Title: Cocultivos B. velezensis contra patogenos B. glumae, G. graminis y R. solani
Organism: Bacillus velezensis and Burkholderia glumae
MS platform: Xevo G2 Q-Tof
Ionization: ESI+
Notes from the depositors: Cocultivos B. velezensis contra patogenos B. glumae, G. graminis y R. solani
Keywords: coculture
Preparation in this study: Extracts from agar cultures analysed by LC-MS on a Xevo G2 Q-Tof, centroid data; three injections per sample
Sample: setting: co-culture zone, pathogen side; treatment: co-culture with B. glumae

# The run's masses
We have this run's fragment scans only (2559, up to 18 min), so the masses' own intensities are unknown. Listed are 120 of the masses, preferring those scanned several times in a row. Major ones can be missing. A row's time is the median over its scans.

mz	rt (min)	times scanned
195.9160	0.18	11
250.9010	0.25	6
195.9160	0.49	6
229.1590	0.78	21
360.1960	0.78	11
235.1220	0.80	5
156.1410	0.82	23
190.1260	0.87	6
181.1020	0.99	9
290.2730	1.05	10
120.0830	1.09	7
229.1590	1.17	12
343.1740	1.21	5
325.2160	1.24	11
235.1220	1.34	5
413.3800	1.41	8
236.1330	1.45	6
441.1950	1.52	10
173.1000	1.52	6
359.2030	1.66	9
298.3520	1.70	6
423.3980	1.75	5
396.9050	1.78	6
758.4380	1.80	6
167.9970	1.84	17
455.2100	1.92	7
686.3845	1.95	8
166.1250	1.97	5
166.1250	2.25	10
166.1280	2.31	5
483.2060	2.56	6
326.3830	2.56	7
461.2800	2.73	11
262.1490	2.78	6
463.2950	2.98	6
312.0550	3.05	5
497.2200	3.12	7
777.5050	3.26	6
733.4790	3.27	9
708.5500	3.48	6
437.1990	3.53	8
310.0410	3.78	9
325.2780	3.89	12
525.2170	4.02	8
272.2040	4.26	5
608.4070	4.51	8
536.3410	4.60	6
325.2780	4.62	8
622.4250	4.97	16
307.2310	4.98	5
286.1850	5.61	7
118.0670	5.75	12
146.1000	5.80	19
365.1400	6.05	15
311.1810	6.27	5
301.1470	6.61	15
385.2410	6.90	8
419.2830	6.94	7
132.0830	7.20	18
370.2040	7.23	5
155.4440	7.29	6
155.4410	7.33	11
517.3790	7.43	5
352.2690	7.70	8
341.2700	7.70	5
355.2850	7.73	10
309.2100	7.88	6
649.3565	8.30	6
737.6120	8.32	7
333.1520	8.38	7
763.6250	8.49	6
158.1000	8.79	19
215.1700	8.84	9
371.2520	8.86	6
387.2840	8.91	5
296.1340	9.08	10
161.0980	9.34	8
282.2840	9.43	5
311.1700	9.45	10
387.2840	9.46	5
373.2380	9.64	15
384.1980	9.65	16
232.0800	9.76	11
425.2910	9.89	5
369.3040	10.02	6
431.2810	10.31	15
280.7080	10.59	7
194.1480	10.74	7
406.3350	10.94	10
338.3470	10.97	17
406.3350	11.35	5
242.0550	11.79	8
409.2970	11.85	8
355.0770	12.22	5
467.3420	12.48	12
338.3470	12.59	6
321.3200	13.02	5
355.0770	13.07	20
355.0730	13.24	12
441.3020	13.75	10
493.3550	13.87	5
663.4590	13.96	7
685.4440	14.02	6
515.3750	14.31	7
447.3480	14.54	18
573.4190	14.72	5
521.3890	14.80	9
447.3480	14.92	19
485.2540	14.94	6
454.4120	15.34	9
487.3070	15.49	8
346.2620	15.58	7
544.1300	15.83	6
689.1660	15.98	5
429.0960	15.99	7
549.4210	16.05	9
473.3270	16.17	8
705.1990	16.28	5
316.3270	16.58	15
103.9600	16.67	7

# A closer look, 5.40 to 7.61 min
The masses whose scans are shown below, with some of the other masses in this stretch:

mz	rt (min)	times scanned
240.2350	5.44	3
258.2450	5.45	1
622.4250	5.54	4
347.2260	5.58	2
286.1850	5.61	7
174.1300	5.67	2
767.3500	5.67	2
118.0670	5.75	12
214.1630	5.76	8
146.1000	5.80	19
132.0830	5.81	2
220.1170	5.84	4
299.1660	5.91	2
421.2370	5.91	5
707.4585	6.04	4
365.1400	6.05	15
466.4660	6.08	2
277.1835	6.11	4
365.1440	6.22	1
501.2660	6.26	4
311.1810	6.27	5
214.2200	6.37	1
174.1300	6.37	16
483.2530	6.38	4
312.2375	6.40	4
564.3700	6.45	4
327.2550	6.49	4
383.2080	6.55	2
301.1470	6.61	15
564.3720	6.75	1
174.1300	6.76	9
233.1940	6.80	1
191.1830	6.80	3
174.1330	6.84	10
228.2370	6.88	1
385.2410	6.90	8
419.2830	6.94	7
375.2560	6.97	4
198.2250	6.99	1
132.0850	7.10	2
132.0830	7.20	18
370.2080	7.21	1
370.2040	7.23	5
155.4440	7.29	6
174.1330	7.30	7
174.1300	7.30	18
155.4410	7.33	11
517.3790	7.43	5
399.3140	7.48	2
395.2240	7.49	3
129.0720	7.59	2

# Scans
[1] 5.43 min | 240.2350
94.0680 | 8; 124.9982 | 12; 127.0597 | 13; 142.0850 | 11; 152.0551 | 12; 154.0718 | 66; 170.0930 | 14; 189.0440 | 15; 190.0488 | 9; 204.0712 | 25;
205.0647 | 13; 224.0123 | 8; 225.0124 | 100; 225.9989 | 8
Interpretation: Tentative composition C15H30NO+. This ion alone may not settle the call. Some main peaks are unassigned, so the spectrum may be mixed.

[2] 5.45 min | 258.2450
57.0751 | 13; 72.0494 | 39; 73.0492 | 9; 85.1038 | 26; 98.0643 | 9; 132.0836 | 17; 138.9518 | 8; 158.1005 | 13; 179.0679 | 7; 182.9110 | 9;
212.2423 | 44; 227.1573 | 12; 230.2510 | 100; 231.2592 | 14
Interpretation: Tentative composition C15H32NO2+.

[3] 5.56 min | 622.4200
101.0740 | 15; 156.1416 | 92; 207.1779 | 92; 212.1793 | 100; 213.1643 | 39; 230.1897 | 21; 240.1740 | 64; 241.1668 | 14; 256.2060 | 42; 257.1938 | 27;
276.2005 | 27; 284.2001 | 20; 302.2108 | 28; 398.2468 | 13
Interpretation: Unassigned.

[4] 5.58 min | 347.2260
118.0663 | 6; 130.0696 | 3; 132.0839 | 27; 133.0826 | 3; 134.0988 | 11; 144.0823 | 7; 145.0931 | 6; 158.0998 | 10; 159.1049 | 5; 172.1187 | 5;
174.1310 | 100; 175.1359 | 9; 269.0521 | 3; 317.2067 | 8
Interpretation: By mass alone: 144.0823 C10H10N+, 118.0663 C8H8N+.

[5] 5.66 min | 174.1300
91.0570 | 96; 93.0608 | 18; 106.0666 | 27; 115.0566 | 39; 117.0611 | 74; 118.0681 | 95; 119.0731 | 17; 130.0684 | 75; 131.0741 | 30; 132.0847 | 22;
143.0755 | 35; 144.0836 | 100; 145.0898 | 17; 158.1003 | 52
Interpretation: Tentative composition C12H16N+. This scan alone may not settle the call. Some main peaks are unassigned, so the spectrum may be mixed.

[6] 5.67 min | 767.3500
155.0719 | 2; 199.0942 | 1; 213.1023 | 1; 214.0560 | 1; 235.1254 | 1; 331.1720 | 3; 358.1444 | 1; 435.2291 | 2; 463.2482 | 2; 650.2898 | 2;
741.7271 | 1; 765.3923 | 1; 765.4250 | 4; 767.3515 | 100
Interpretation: By mass alone: 155.0719 C8H11O3+.

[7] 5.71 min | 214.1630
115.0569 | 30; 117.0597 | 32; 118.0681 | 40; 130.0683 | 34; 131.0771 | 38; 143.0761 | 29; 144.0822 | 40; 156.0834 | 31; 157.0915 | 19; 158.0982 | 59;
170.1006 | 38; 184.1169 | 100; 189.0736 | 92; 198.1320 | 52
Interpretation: Not annotated.

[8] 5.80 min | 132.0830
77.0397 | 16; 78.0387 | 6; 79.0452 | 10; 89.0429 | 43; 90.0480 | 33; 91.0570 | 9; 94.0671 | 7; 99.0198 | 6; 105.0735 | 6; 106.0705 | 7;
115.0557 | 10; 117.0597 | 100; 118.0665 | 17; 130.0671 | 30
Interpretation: By mass alone: 118.0665 C8H8N+, 115.0557 C9H7+, 77.0397 C6H5+.

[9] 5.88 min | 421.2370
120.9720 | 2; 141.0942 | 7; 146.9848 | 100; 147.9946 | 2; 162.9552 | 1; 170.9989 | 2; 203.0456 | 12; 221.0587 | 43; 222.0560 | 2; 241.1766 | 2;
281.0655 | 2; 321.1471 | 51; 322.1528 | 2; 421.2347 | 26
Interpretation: Level 3: related to the [M+Na]+ ion of a known compound, CCCCOCCOP(=O)(OCCOCCCC)OCCOCCC(C)O, with -O (-15.9949 Da). So [M+Na]+ of C18H39O7P. The scaffold is a hypothesis.
Fragment ions:
  421.2347 C18H39NaO7P+ (precursor)
  321.1471 C12H27NaO6P+
  203.0456 C6H13NaO4P+
  146.9848 C4H4O4P+

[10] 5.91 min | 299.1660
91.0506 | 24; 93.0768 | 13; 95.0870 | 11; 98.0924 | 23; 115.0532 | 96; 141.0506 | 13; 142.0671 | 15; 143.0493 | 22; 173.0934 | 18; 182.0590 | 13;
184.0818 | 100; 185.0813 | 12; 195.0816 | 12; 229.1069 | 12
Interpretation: Tentative composition C19H23O3+. Some main peaks are unassigned, so the spectrum may be mixed.

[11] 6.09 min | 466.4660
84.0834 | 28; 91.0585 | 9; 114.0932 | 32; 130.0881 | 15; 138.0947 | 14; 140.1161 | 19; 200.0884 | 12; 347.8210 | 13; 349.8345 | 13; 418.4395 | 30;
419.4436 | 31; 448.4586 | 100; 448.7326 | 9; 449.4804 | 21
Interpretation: Tentative composition C30H60NO2+. Some main peaks are unassigned, so the spectrum may be mixed.

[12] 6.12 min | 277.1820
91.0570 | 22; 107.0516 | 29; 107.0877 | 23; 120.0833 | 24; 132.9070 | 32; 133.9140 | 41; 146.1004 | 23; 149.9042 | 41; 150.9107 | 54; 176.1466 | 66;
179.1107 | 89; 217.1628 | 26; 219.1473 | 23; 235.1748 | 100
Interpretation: Tentative composition C17H25O3+. Some main peaks are unassigned, so the spectrum may be mixed.

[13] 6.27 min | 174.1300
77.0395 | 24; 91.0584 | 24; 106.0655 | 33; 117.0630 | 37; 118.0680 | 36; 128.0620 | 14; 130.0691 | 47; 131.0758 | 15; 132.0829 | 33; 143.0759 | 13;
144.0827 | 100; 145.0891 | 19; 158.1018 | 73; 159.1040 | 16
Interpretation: Tentative composition C12H16N+. This scan alone may not settle the call. Some main peaks are unassigned, so the spectrum may be mixed.

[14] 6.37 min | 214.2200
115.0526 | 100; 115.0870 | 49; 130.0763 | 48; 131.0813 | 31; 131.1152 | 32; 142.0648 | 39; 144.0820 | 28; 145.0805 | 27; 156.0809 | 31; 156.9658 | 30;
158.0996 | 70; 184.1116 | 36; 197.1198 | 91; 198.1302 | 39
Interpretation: No annotation.

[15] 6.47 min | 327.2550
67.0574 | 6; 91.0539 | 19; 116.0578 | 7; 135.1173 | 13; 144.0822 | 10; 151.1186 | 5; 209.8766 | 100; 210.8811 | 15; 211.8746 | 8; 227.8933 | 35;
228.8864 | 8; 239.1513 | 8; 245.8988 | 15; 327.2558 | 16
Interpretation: By mass alone: 144.0822 C10H10N+, 135.1173 C10H15+.

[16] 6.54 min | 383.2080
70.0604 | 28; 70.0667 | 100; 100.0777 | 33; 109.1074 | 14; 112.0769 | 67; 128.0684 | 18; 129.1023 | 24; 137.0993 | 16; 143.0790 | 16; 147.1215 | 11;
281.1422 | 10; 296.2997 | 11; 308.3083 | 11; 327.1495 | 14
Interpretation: By mass alone: 112.0769 C6H10NO+.

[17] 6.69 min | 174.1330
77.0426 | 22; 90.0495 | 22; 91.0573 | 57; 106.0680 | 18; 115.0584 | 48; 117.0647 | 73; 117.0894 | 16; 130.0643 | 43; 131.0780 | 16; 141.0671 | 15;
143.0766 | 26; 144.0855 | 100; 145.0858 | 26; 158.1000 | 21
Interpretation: Neutral losses: C3H9N to 115.0584.

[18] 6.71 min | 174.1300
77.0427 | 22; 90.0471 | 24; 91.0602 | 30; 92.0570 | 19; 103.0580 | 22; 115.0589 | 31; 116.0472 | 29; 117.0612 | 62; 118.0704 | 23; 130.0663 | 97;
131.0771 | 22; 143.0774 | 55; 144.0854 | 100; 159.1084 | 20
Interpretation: Tentative composition C12H16N+. This scan alone may not settle the call. Some main peaks are unassigned, so the spectrum may be mixed.

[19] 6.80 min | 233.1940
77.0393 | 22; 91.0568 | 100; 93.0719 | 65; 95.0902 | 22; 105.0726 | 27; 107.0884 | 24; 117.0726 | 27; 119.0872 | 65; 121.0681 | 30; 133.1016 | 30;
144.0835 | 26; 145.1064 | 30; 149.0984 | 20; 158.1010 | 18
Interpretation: No annotation.

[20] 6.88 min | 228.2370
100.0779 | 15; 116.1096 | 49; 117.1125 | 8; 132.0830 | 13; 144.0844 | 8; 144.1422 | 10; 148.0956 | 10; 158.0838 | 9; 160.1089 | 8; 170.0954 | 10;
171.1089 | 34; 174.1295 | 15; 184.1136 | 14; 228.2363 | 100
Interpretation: Not annotated.

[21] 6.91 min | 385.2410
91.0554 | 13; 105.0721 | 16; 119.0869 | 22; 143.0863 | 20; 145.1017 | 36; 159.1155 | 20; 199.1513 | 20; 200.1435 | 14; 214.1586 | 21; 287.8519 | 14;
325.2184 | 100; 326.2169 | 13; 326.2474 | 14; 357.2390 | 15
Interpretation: Ion C24H33O4+, likely [M+H]+ of C24H32O4; structure open.
Fragment ions:
  325.2184 C22H29O2+
  145.1017 C11H13+
  143.0863 C11H11+
  119.0869 C9H11+
  91.0554 C7H7+
Structure candidates for C24H32O4 [M+H]+, most likely first:
  47% Etynodiol diacetate, C#CC1(OC(C)=O)CCC2C3CCC4=CC(OC(C)=O)CCC4C3CCC21C
  5% C=C1OC(=O)C2C1CC1C3CC=C4CC(OC(C)=O)CCC4(C)C3CCC12C
  4% Scillarenin, CC12CCC(O)C=C1CCC1C2CCC2(C)C(c3ccc(=O)oc3)CCC12O
  3% C=C1OC(=O)C2CC3C4CC=C5CC(OC(C)=O)CCC5(C)C4CCC3(C)C12
  41% other

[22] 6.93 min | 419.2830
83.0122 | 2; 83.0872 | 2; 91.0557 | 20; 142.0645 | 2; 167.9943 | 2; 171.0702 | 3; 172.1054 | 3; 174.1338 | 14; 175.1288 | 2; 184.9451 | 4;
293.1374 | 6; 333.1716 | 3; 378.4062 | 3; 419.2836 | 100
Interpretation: Tentative composition C25H39O5+. This scan alone may not settle the call.

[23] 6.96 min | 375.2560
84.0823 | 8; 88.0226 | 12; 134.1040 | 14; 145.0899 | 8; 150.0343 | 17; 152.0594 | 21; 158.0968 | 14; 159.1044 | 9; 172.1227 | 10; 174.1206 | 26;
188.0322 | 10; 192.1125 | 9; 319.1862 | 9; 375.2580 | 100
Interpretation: By mass alone: 158.0968 C11H12N+.

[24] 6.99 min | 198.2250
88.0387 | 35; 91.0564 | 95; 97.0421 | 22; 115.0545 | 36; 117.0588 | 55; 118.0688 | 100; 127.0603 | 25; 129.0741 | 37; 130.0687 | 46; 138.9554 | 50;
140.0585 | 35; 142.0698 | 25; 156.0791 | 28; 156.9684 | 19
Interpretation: No annotation.

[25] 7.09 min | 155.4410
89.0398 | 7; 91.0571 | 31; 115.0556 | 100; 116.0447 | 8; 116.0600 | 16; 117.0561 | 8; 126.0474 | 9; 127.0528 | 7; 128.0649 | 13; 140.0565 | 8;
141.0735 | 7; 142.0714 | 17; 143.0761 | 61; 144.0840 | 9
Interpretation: No annotation.

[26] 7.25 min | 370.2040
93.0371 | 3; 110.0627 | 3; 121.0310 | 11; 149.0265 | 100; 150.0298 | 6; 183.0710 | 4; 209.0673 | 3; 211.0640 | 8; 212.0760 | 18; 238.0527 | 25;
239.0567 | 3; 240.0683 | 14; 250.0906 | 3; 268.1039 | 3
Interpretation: Ion formula C22H28NO4+; adduct and structure open.
Fragment ions:
  240.0683 C14H10NO3+

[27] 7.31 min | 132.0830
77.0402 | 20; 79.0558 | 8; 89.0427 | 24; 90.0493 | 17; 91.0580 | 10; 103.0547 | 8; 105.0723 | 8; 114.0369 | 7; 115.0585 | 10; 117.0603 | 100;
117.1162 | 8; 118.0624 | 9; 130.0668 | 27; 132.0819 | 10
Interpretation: By mass alone: 130.0668 C9H8N+, 103.0547 C8H7+. Commonly read as 130.0668 (indole methylene), though other structures fit.

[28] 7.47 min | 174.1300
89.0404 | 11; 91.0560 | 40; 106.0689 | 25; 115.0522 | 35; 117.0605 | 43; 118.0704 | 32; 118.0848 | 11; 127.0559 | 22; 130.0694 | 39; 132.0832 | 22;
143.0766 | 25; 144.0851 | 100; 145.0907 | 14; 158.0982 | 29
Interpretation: Neutral losses: C3H6 to 132.0832. By mass alone: 158.0982 C11H12N+.

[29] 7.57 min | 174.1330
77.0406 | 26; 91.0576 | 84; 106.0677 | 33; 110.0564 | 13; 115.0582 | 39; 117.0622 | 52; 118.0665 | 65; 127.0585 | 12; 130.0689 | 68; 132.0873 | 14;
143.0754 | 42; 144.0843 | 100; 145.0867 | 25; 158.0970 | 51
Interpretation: Neutral losses: C3H9N to 115.0582.

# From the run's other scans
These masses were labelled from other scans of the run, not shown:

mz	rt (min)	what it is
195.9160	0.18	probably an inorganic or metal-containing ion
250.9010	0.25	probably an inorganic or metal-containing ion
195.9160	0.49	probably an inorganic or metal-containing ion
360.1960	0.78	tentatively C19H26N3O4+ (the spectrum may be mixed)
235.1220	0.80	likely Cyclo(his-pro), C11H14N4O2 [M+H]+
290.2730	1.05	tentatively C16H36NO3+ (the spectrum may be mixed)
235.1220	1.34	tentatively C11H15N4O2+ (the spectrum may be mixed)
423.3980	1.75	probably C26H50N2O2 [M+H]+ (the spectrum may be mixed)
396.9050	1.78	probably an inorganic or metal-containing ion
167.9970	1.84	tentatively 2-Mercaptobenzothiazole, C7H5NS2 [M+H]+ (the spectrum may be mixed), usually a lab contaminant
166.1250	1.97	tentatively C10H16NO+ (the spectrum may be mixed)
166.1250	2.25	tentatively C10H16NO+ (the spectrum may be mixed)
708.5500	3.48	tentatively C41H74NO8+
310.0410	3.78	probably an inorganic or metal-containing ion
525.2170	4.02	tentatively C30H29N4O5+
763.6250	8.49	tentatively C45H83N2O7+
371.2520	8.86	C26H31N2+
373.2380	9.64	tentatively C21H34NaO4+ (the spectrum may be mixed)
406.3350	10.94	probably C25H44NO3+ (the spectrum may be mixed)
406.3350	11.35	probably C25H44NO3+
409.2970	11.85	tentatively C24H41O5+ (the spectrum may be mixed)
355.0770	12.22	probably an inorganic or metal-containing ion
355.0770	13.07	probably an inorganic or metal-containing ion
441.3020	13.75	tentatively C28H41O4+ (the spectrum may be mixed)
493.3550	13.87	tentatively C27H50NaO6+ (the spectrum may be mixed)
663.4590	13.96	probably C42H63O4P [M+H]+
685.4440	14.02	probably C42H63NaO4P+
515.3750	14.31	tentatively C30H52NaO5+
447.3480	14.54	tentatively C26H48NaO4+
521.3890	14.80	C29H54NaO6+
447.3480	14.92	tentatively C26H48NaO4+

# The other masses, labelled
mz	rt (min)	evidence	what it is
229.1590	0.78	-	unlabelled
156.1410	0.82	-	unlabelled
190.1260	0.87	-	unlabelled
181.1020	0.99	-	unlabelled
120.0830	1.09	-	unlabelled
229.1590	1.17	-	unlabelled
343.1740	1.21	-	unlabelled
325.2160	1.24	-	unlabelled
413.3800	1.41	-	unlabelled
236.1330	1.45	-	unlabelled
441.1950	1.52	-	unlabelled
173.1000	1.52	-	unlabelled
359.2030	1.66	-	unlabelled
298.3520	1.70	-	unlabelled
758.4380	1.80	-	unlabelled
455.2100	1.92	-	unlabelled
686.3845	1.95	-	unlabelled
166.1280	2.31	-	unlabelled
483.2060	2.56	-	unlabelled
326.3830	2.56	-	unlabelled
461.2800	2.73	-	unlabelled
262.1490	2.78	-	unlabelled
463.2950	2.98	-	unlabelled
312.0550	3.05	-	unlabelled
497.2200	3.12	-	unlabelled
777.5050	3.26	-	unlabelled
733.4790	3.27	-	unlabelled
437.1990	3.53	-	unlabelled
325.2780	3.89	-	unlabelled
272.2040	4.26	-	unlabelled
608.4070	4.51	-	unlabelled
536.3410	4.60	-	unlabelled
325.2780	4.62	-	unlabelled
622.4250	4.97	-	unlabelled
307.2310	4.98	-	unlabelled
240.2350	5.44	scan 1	tentatively C15H30NO+ (the spectrum may be mixed)
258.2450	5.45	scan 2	tentatively C15H32NO2+
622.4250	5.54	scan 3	unlabelled
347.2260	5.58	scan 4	unlabelled
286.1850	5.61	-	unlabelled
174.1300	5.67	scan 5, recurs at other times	tentatively C12H16N+ (the spectrum may be mixed) (perhaps background, or a peak's tail)
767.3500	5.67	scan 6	unlabelled
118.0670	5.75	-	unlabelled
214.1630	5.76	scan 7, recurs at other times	unlabelled (perhaps background, or a peak's tail)
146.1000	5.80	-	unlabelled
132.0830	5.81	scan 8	unlabelled
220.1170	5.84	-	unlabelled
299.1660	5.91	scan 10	tentatively C19H23O3+ (the spectrum may be mixed)
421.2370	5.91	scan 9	probably C18H39O7P [M+Na]+
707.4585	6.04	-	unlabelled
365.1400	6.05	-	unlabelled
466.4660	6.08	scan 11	tentatively C30H60NO2+ (the spectrum may be mixed)
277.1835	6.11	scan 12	tentatively C17H25O3+ (the spectrum may be mixed)
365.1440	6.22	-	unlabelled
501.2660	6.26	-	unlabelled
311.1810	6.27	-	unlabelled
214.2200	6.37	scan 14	unlabelled
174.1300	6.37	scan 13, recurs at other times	tentatively C12H16N+ (the spectrum may be mixed) (perhaps background, or a peak's tail)
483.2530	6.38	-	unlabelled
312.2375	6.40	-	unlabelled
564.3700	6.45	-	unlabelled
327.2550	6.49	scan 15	unlabelled
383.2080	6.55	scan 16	unlabelled
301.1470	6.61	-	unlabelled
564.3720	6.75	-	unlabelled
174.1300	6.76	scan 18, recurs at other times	tentatively C12H16N+ (the spectrum may be mixed) (perhaps background, or a peak's tail)
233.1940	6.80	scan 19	unlabelled
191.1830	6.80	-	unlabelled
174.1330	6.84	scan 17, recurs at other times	unlabelled (perhaps background, or a peak's tail)
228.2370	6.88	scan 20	unlabelled
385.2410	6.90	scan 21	probably C24H32O4 [M+H]+
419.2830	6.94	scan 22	tentatively C25H39O5+
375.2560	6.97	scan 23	unlabelled
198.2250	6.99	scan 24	unlabelled
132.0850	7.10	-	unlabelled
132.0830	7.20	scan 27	unlabelled
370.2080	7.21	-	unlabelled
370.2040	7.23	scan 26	C22H28NO4+
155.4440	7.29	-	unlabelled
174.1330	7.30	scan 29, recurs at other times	unlabelled (perhaps background, or a peak's tail)
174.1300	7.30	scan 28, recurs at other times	unlabelled (perhaps background, or a peak's tail)
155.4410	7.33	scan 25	unlabelled
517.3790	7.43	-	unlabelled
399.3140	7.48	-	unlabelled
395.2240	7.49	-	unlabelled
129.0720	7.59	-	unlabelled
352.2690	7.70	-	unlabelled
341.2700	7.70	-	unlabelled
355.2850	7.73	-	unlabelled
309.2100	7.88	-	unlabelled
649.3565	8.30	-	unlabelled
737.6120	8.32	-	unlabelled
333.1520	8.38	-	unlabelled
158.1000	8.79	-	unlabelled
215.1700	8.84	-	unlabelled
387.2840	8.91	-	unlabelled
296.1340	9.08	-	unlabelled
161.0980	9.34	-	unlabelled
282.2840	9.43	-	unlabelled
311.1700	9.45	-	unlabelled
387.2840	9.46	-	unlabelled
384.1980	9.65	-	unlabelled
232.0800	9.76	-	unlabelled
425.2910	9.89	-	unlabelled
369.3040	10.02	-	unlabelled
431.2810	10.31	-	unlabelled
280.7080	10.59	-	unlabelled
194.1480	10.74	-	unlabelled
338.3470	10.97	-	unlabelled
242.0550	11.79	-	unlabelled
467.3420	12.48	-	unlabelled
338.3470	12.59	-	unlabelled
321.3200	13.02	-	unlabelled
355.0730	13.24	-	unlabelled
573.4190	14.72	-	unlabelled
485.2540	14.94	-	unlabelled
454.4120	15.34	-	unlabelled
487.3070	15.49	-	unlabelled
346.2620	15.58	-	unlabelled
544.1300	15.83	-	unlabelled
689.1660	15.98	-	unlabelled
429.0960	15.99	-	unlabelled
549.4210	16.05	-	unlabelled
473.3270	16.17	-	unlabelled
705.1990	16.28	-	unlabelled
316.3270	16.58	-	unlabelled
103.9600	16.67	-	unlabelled